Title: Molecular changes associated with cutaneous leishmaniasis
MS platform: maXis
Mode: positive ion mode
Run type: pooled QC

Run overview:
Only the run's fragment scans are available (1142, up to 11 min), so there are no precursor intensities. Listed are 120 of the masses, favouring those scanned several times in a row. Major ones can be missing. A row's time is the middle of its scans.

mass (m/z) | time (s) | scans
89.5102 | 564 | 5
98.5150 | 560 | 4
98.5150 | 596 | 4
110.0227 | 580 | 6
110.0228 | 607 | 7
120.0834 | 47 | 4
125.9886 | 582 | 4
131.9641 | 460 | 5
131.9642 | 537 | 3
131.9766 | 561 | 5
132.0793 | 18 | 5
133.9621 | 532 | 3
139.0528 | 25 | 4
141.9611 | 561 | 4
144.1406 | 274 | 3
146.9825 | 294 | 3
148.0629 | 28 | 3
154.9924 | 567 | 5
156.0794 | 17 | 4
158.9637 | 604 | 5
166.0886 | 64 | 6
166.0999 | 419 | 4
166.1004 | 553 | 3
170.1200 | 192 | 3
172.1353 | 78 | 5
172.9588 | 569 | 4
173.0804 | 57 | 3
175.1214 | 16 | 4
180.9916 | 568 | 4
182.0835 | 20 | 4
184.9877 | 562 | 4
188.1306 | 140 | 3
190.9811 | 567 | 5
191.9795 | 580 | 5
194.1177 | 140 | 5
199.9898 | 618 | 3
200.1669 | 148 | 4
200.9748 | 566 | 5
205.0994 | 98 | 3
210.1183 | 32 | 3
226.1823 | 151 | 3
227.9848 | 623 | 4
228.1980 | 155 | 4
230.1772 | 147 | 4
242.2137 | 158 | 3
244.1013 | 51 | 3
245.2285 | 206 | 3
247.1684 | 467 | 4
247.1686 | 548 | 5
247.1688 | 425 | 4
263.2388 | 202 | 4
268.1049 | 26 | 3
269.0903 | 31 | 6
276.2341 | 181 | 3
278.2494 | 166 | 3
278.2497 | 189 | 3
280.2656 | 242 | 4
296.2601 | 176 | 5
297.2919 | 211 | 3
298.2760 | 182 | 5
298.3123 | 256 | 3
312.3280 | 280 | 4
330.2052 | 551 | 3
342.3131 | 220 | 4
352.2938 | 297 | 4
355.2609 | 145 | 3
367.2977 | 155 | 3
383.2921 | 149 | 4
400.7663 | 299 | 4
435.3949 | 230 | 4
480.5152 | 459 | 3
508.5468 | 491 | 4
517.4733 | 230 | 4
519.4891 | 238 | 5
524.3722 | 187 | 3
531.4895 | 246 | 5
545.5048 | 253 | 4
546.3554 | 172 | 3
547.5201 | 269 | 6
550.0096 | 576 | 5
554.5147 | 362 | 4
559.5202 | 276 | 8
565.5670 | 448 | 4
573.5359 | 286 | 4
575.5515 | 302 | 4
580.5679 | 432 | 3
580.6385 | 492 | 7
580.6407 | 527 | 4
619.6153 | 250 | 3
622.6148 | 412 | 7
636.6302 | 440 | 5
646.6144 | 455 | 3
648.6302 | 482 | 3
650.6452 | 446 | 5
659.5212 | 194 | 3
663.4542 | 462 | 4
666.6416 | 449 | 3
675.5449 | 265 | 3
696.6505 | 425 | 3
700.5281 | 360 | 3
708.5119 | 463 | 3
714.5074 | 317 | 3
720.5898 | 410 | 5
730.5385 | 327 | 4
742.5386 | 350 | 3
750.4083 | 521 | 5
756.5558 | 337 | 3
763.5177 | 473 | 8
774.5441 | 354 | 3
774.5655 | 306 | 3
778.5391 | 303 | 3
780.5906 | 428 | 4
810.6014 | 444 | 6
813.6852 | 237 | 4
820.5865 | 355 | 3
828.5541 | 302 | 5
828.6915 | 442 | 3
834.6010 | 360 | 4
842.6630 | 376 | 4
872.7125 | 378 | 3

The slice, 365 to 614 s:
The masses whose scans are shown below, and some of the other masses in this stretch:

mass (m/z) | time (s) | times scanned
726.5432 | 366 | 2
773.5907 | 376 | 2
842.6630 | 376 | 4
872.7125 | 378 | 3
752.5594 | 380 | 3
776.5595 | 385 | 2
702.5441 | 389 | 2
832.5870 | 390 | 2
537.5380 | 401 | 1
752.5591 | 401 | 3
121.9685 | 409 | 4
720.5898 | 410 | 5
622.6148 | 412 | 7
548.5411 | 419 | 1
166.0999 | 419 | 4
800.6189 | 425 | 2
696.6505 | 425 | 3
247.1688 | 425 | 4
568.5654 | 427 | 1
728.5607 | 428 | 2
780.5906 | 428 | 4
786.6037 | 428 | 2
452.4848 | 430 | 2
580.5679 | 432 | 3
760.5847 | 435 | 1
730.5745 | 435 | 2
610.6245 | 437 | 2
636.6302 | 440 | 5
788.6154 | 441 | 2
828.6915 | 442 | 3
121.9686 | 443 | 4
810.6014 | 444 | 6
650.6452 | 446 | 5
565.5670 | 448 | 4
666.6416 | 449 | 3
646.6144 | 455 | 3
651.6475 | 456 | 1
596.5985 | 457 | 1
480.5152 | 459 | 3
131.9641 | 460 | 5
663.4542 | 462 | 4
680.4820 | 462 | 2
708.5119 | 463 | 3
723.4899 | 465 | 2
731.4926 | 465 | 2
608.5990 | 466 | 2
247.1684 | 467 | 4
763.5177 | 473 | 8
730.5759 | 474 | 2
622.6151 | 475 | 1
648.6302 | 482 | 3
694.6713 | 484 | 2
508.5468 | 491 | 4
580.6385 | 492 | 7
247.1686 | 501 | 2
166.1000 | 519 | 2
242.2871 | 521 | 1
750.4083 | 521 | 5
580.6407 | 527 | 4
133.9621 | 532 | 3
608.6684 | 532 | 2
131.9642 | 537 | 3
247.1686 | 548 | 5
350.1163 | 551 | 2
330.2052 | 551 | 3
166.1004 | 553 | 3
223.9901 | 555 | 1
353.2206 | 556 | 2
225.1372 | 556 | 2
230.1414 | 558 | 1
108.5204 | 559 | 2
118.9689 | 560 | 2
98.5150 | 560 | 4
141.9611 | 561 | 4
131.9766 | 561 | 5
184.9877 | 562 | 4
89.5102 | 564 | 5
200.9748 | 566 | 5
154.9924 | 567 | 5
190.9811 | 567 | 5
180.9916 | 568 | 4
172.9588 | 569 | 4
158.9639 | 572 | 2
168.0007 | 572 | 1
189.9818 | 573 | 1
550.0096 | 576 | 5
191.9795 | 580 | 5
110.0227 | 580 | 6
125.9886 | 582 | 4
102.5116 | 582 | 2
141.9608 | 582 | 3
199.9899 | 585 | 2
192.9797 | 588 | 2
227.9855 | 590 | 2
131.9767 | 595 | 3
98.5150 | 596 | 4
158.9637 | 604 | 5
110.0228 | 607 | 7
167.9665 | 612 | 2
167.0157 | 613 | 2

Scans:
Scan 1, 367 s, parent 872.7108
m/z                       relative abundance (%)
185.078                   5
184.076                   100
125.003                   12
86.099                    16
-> Level 3: PC 42:1 | C50H98NO8P | [M+H]+.
Fragment ions:
  184.076: C12H10NO+

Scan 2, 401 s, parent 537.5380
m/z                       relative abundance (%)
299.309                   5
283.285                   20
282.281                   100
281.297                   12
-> [M+H]+ of C34H68N2O2; a weak lead is N-[2-(hexadecanoylamino)ethyl]hexadecanamide, CCCCCCCCCCCCCCCC(=O)NCCNC(=O)CCCCCCCCCCCCCCC or something close to it. Estimated probability 0.68. Class: Fatty Acyls.
Fragment ions:
  299.309: C18H39N2O+
  282.281: C18H36NO+
  281.297: C18H37N2+

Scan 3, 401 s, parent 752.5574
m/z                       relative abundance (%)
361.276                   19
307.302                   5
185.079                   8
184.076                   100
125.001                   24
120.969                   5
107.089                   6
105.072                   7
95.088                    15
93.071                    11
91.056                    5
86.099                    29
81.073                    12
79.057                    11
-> Tentative composition C43H79NO7P+. A better scan would help confirm this. Estimated probability 0.75.
Fragment ions:
  361.276: C23H37O3+
  307.302: C21H39O+
  184.076: C12H10NO+
  125.001: C2H6O4P+
  120.969: C2H2O4P+
  93.071: C7H9+

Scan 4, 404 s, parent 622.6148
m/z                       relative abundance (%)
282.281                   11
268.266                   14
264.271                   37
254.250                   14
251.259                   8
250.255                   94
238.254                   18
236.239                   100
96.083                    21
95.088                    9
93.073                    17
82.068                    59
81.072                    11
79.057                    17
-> Fragments are those of a ceramide. Mass fits Cer 40:1;O2, C40H79NO3, as [M+H]+.
Fragment ions:
  282.281: C18H36NO+
  268.266: C17H34NO+
  264.271: C18H34N+
  254.250: C16H32NO+
  250.255: C17H32N+
  238.254: C16H32N+
  236.239: C16H30N+

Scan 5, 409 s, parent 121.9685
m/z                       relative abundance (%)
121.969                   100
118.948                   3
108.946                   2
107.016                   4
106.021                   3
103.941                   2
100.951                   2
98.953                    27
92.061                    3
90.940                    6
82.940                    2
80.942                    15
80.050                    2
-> Reads as inorganic or metal-containing ion. Estimated probability 0.80.

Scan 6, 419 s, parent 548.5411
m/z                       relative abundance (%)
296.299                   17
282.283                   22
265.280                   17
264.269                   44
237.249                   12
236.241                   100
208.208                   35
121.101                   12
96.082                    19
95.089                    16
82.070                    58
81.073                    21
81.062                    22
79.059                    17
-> [M+H-H2O]+ of Cer 36:1;O2, C36H71NO3 (rule-based lipid annotation).
Fragment ions:
  264.269: C18H34N+
  208.208: C14H26N+
  121.101: C9H13+
  96.082: C6H10N+

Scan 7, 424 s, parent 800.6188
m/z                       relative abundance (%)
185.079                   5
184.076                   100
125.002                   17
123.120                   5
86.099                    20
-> Level 4: C45H87NO8P+.
Fragment ions:
  184.076: C12H10NO+

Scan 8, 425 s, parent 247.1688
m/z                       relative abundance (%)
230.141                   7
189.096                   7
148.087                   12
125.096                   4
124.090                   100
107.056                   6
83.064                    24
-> Tentative composition C12H19N6+. This spectrum alone may not be enough to confirm it. Much of the strong signal is not assigned to this ion.

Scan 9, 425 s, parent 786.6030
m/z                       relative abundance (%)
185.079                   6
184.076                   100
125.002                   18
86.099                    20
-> PC 36:2, C44H84NO8P, [M+H]+; phosphatidylcholine by its class-specific fragments.
Fragment ions:
  184.076: C12H10NO+

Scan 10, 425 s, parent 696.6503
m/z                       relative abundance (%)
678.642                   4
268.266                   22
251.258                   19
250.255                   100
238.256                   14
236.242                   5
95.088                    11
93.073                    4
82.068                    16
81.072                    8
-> Likely formula C43H85NO5 ([M+H]+, ion C43H86NO5+). Estimated probability 0.85. Class: Sphingolipids.
Fragment ions:
  678.642: C43H84NO4+ (H2O lost)
  268.266: C17H34NO+
  250.255: C17H32N+

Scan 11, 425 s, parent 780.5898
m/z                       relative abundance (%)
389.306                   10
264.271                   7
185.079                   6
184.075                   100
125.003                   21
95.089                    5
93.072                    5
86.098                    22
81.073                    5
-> Tentative composition C45H83NO7P+. Estimated probability 0.88. Class: Glycerophospholipids.
Fragment ions:
  389.306: C25H41O3+
  264.271: C18H34N+
  184.075: C12H10NO+

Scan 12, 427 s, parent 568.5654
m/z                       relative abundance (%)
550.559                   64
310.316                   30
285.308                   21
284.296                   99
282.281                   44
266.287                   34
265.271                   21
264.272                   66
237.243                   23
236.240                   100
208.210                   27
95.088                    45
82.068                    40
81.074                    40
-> The ion is C36H74NO3+.

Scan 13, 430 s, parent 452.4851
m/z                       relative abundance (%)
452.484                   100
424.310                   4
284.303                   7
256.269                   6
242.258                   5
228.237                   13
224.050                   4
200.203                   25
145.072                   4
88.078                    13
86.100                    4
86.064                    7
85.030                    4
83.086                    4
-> Tentative composition C30H62NO+. A better scan would help confirm this.

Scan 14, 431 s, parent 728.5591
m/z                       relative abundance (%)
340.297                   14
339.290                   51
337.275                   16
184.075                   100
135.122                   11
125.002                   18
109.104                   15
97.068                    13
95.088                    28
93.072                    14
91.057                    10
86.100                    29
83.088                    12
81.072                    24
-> Tentative composition C41H79NO7P+. Estimated probability 0.88. Class: Glycerophospholipids.
Fragment ions:
  339.290: C21H39O3+
  337.275: C21H37O3+

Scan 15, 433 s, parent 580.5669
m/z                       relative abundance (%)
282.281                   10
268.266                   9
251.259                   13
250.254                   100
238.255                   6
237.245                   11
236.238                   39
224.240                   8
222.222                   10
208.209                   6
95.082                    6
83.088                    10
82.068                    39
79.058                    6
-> Likely formula C37H73NO3 ([M+H]+, ion C37H74NO3+). Estimated probability 0.95. Class: Sphingolipids.
Fragment ions:
  282.281: C18H36NO+
  268.266: C17H34NO+
  250.254: C17H32N+
  238.255: C16H32N+
  236.238: C16H30N+
  224.240: C15H30N+
  222.222: C15H28N+

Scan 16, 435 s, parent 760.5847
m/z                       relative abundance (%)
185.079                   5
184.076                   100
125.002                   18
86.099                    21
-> Level 3: PC 34:1 | C42H82NO8P | [M+H]+.
Fragment ions:
  184.076: C12H10NO+

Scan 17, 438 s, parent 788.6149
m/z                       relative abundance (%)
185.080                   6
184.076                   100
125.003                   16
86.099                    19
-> Lipid PC 36:1 (C44H86NO8P, [M+H]+); chains and positions are not fixed. Estimated probability 0.97.
Fragment ions:
  184.076: C12H10NO+

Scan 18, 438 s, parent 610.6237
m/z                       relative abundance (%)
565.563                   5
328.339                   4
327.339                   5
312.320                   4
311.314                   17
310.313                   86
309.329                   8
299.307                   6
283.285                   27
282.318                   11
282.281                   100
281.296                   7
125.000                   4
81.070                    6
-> Tentative composition C38H80N3O2+. This ion alone may not settle the call. Estimated probability 0.77.
Fragment ions:
  565.563: C36H73N2O2+ (C2H7N lost)
  327.339: C20H43N2O+
  310.313: C20H40NO+
  309.329: C20H41N2+
  299.307: C18H39N2O+
  282.318: C19H40N+
  282.281: C18H36NO+
  281.296: C18H37N2+
  81.070: C6H9+

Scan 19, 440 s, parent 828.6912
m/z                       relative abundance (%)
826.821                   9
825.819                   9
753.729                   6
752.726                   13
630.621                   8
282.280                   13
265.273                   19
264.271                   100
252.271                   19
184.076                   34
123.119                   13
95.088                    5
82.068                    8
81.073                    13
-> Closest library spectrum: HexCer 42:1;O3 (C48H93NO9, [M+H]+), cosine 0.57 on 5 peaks; too weak to name it.

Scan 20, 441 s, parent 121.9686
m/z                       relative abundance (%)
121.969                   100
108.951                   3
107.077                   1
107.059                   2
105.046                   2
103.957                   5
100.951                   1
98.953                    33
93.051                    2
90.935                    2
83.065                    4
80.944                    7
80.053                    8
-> Reads as inorganic or metal-containing ion. Estimated probability 0.80.

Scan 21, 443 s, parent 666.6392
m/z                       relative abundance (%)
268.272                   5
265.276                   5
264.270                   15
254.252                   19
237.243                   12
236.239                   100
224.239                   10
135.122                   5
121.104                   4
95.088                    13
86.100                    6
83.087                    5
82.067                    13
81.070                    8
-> Likely formula C42H83NO4 ([M+H]+, ion C42H84NO4+). Estimated probability 0.93.
Fragment ions:
  264.270: C18H34N+
  236.239: C16H30N+
  224.239: C15H30N+
  83.087: C6H11+
  81.070: C6H9+

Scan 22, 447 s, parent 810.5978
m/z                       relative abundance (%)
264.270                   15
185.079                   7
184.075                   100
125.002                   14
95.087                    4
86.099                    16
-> Appears at about the same time as scan 17, and the two masses fit one molecule, C44H86NO8P, as [M+H]+ there and [M+Na]+ here. Without that clue: Likely formula C46H84NO8P ([M+H]+, ion C46H85NO8P+). Estimated probability 0.92. Class: Glycerophospholipids.
Fragment ions:
  264.270: C18H34N+
  95.087: C7H11+

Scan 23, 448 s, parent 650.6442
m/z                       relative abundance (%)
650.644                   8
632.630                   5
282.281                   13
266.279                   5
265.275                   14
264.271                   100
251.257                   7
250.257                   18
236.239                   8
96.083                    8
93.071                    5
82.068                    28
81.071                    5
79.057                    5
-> Fragments are those of a ceramide. Mass fits Cer 18:1;O2/24:0, C42H83NO3, as [M+H]+.
Fragment ions:
  650.644: C42H84NO3+ (precursor)
  632.630: C42H82NO2+ (H2O lost)
  282.281: C18H36NO+
  264.271: C18H34N+
  236.239: C16H30N+
  93.071: C7H9+
  81.071: C6H9+

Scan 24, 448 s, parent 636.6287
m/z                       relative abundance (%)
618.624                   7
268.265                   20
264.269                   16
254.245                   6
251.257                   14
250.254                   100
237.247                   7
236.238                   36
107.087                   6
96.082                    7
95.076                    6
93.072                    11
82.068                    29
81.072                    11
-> Likely formula C41H81NO3 ([M+H]+, ion C41H82NO3+). Estimated probability 0.88.
Fragment ions:
  618.624: C41H80NO2+ (H2O lost)
  268.265: C17H34NO+
  264.269: C18H34N+
  250.254: C17H32N+
  236.238: C16H30N+
  96.082: C6H10N+

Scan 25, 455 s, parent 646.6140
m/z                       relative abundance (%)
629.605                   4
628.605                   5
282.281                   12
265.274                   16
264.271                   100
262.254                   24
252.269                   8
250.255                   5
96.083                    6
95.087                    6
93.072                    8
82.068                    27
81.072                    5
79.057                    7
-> Fragments are those of a ceramide. Mass fits Cer 18:1;O2/24:2, C42H79NO3, as [M+H]+.
Fragment ions:
  628.605: C42H78NO2+ (H2O lost)
  282.281: C18H36NO+
  264.271: C18H34N+
  262.254: C18H32N+
  252.269: C17H34N+
  250.255: C17H32N+
  95.087: C7H11+

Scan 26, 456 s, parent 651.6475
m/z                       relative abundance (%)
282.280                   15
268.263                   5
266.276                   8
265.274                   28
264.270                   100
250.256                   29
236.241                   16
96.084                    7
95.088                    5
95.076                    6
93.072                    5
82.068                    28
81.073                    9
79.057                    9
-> A weak lead: Cer 42:1;O2, C42H83NO3, [M+H]+. The selected precursor is its M+1 isotope peak. Estimated probability 0.67.

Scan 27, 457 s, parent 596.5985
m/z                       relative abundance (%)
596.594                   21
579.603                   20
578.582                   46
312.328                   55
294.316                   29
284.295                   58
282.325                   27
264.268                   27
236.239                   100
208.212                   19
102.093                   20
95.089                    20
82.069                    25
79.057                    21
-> Lipid Cer 38:0;O2 (C38H77NO3, [M+H]+); chains and positions are not fixed. Estimated probability 0.90.
Fragment ions:
  596.594: C38H78NO3+ (precursor)
  312.328: C20H42NO+
  294.316: C20H40N+
  284.295: C18H38NO+
  264.268: C18H34N+
  236.239: C16H30N+
  102.093: C5H12NO+

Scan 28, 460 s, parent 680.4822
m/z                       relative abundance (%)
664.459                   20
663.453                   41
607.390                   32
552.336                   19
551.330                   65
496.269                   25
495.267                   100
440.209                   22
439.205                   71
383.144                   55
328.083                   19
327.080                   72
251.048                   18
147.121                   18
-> [M+NH4]+ of C42H63O4P, probably Tris(2,4-di-tert-butylphenyl)phosphate, CC(C)(C)c1ccc(OP(=O)(Oc2ccc(C(C)(C)C)cc2C(C)(C)C)Oc2ccc(C(C)(C)C)cc2C(C)(C)C)c(C(C)(C)C)c1. Estimated probability 0.82. Class: Organic phosphoric acids and derivatives.
Fragment ions:
  663.453: C42H64O4P+ (NH3 lost)
  607.390: C38H56O4P+ (C4H11N lost)
  551.330: C34H48O4P+
  495.267: C30H40O4P+
  439.205: C26H32O4P+
  383.144: C22H24O4P+
Structure candidates for C42H63O4P [M+NH4]+, most likely first:
  Tris(2,4-di-tert-butylphenyl)phosphate, CC(C)(C)c1ccc(OP(=O)(Oc2ccc(C(C)(C)C)cc2C(C)(C)C)Oc2ccc(C(C)(C)C)cc2C(C)(C)C)c(C(C)(C)C)c1 0.82
  none of these 0.18

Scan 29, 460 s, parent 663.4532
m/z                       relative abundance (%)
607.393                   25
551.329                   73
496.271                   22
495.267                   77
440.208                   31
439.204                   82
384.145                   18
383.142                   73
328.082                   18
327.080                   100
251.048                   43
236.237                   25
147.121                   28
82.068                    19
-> Comes out with scan 28, and the two masses fit one molecule, C42H63O4P, as [M+NH4]+ there and [M+H]+ here. Tentative: Tris(2,4-di-tert-butylphenyl)phosphate (C42H63O4P, [M+H]+), CC(C)(C)c1ccc(OP(=O)(Oc2ccc(C(C)(C)C)cc2C(C)(C)C)Oc2ccc(C(C)(C)C)cc2C(C)(C)C)c(C(C)(C)C)c1, or a close isomer. (Organic acids and derivatives > Organic phosphoric acids and derivatives).
Fragment ions:
  607.393: C38H56O4P+ (C4H8 lost)
  551.329: C34H48O4P+
  495.267: C30H40O4P+
  439.204: C26H32O4P+
  383.142: C22H24O4P+

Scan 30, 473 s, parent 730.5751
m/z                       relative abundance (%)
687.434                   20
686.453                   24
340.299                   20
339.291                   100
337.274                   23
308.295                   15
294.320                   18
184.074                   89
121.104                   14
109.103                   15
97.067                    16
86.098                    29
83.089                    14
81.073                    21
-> The ion is C41H81NO7P+. Estimated probability 0.98. Class: Glycerophospholipids.
Fragment ions:
  340.299: C24H38N+
  339.291: C21H39O3+
  337.274: C21H37O3+
  308.295: C20H38NO+
  184.074: C5H15NO4P+

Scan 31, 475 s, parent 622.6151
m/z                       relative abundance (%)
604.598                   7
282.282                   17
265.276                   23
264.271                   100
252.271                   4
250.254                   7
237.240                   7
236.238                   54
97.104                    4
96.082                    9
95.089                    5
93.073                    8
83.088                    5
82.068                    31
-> Cer 40:1;O2, C40H79NO3, [M+H]+; ceramide by its class-specific fragments.
Fragment ions:
  282.282: C18H36NO+
  264.271: C18H34N+
  252.271: C17H34N+
  250.254: C17H32N+
  236.238: C16H30N+
  96.082: C6H10N+

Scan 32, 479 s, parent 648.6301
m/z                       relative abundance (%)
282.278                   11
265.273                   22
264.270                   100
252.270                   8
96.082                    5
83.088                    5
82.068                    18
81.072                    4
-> Cer 18:1;O2/24:1, C42H81NO3, [M+H]+; ceramide by its class-specific fragments.
Fragment ions:
  282.278: C18H36NO+
  264.270: C18H34N+
  252.270: C17H34N+
  96.082: C6H10N+

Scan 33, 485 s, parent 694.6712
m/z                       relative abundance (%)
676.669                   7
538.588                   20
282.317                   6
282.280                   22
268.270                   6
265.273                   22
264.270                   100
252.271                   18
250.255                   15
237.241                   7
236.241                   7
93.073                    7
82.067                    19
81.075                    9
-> Likely formula C44H87NO4 ([M+H]+, ion C44H88NO4+). Estimated probability 0.93. Class: Sphingolipids.
Fragment ions:
  282.317: C19H40N+
  282.280: C18H36NO+
  264.270: C18H34N+
  252.271: C17H34N+
  250.255: C17H32N+

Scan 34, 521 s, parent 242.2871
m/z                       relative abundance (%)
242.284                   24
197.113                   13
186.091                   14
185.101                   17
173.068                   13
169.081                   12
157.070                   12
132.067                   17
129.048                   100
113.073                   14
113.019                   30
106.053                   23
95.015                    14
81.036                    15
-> Not annotated.

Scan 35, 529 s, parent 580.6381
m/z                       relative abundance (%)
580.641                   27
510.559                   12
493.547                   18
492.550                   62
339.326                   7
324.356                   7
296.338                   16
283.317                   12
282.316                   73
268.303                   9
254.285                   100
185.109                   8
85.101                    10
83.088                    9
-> The ion is C39H82NO+. Estimated probability 1.00. Class: Organonitrogen compounds.
Fragment ions:
  580.641: C39H82NO+ (precursor)
  510.559: C34H72NO+ (C5H10 lost)
  492.550: C34H70N+ (C5H12O lost)
  282.316: C19H40N+
  268.303: C18H38N+
  254.285: C17H36N+
  85.101: C6H13+

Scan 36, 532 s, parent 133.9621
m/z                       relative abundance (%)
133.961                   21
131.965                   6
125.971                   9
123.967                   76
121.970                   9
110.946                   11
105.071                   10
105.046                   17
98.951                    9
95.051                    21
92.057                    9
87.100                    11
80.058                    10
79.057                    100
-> Reads as inorganic or metal-containing ion. A better scan would help confirm this. Estimated probability 0.74.

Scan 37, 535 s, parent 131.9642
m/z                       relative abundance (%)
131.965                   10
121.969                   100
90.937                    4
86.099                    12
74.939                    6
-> Reads as inorganic or metal-containing ion. A better scan would help confirm this. Estimated probability 0.66.

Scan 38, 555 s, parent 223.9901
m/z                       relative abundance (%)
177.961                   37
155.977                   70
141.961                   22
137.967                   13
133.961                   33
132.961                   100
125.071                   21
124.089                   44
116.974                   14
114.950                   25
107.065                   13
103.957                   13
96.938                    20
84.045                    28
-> Unassigned.

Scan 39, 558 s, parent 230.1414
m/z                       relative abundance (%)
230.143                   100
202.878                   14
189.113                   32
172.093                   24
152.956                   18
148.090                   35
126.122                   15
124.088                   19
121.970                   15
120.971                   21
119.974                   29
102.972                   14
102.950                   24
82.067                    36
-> Tentative composition C12H16N5+. This spectrum alone may not be enough to confirm it. Much of the strong signal is not assigned to this ion.

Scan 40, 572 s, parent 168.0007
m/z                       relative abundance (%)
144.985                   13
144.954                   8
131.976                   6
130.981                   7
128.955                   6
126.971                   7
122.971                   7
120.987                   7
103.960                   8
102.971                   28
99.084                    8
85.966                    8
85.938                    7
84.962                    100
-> Reads as inorganic or metal-containing ion. Estimated probability 0.80.

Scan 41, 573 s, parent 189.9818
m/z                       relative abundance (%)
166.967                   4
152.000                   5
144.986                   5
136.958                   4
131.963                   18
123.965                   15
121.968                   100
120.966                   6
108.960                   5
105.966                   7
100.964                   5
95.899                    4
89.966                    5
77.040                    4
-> Reads as inorganic or metal-containing ion. Estimated probability 0.80.

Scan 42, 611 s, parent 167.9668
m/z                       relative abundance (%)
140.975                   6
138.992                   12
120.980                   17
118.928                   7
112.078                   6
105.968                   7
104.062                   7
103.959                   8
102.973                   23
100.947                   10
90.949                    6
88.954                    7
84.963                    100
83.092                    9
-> Reads as inorganic or metal-containing ion. Estimated probability 0.80.

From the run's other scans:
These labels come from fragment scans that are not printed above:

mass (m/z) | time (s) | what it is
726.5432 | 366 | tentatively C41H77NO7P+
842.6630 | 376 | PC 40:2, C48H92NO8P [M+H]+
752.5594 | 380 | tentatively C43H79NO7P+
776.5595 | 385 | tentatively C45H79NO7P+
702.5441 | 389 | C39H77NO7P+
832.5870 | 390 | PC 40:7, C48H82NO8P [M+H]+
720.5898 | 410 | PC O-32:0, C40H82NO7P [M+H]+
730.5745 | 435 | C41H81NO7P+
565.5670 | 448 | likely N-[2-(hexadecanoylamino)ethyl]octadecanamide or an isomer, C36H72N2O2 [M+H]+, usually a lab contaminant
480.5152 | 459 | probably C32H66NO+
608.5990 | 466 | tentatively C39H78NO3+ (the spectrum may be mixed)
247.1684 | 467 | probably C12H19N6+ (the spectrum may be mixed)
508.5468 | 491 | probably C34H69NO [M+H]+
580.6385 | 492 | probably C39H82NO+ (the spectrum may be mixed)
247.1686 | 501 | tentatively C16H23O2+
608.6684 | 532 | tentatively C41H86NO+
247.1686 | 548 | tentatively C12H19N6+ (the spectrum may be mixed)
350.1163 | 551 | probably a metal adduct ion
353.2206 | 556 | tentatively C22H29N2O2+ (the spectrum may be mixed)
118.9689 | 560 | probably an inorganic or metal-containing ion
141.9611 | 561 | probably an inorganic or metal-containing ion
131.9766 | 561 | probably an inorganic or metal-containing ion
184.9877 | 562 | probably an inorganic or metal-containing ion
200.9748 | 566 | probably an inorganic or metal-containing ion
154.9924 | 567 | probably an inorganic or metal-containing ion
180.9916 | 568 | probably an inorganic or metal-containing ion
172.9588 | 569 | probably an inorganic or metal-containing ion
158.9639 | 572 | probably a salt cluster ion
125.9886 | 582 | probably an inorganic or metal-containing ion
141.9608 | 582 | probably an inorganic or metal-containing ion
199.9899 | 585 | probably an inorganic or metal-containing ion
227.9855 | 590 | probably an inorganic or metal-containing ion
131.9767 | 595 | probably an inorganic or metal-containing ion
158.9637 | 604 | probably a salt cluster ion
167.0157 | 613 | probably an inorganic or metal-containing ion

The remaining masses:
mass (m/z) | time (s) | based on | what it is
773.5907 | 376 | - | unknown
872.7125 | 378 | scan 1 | PC 42:1, C50H98NO8P [M+H]+
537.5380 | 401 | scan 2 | tentatively N-[2-(hexadecanoylamino)ethyl]hexadecanamide or an isomer, C34H68N2O2 [M+H]+, usually a lab contaminant
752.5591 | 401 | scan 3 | tentatively C43H79NO7P+
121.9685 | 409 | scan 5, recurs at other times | probably an inorganic or metal-containing ion (perhaps background, or a peak's tail)
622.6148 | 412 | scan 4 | Cer 40:1;O2, C40H79NO3 [M+H]+
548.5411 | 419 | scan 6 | Cer 36:1;O2, C36H71NO3 [M+H-H2O]+
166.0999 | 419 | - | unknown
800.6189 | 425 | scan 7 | C45H87NO8P+
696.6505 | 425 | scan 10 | probably C43H85NO5 [M+H]+
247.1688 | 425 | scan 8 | tentatively C12H19N6+ (the spectrum may be mixed)
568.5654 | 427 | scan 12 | probably C36H74NO3+
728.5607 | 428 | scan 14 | tentatively C41H79NO7P+
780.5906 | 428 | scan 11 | tentatively C45H83NO7P+
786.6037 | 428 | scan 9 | PC 36:2, C44H84NO8P [M+H]+
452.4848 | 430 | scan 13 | tentatively C30H62NO+
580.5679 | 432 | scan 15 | probably C37H73NO3 [M+H]+
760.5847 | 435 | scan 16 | PC 34:1, C42H82NO8P [M+H]+
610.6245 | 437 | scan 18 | tentatively C38H80N3O2+
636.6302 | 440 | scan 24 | probably C41H81NO3 [M+H]+
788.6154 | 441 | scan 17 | PC 36:1, C44H86NO8P [M+H]+
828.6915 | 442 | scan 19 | unknown
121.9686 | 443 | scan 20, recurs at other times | probably an inorganic or metal-containing ion (perhaps background, or a peak's tail)
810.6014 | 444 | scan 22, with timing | probably C46H84NO8P [M+H]+, though it may just be [M+Na]+ of the molecule that gives 788.6154 (PC 36:1)
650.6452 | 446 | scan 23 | Cer 18:1;O2/24:0, C42H83NO3 [M+H]+
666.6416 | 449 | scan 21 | probably C42H83NO4 [M+H]+
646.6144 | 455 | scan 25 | Cer 18:1;O2/24:2, C42H79NO3 [M+H]+
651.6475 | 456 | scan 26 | perhaps an isotope peak of C42H84NO3+
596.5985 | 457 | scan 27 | Cer 38:0;O2, C38H77NO3 [M+H]+
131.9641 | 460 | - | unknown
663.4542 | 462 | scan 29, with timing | probably [M+H]+ of the molecule that gives 680.4820 (likely Tris(2,4-di-tert-butylphenyl)phosphate), usually a lab contaminant
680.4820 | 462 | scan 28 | likely Tris(2,4-di-tert-butylphenyl)phosphate, C42H63O4P [M+NH4]+, usually a lab contaminant
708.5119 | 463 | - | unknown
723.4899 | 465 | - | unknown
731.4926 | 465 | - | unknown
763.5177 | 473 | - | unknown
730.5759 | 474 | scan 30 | C41H81NO7P+
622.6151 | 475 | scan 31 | Cer 40:1;O2, C40H79NO3 [M+H]+
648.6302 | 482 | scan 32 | Cer 18:1;O2/24:1, C42H81NO3 [M+H]+
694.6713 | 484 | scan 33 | probably C44H87NO4 [M+H]+
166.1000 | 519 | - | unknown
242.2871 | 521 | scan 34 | unknown
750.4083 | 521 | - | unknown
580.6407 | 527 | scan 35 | C39H82NO+
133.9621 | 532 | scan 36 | probably an inorganic or metal-containing ion
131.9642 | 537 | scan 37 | probably an inorganic or metal-containing ion
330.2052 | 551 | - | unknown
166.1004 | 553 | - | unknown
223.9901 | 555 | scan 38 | unknown
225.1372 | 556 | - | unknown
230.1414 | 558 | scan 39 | tentatively C12H16N5+ (the spectrum may be mixed)
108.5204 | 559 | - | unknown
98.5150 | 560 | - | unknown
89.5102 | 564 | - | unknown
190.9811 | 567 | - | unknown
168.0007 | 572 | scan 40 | probably an inorganic or metal-containing ion
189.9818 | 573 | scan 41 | probably an inorganic or metal-containing ion
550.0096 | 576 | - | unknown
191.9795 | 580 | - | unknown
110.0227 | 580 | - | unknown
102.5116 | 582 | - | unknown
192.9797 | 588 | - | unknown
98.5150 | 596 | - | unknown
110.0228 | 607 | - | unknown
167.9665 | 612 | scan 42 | probably an inorganic or metal-containing ion

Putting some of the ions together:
- At 462 s, 2 masses probably come from one molecule, likely Tris(2,4-di-tert-butylphenyl)phosphate (C42H63O4P), usually a lab contaminant: 680.4820 [M+NH4]+ and 663.4542 [M+H]+.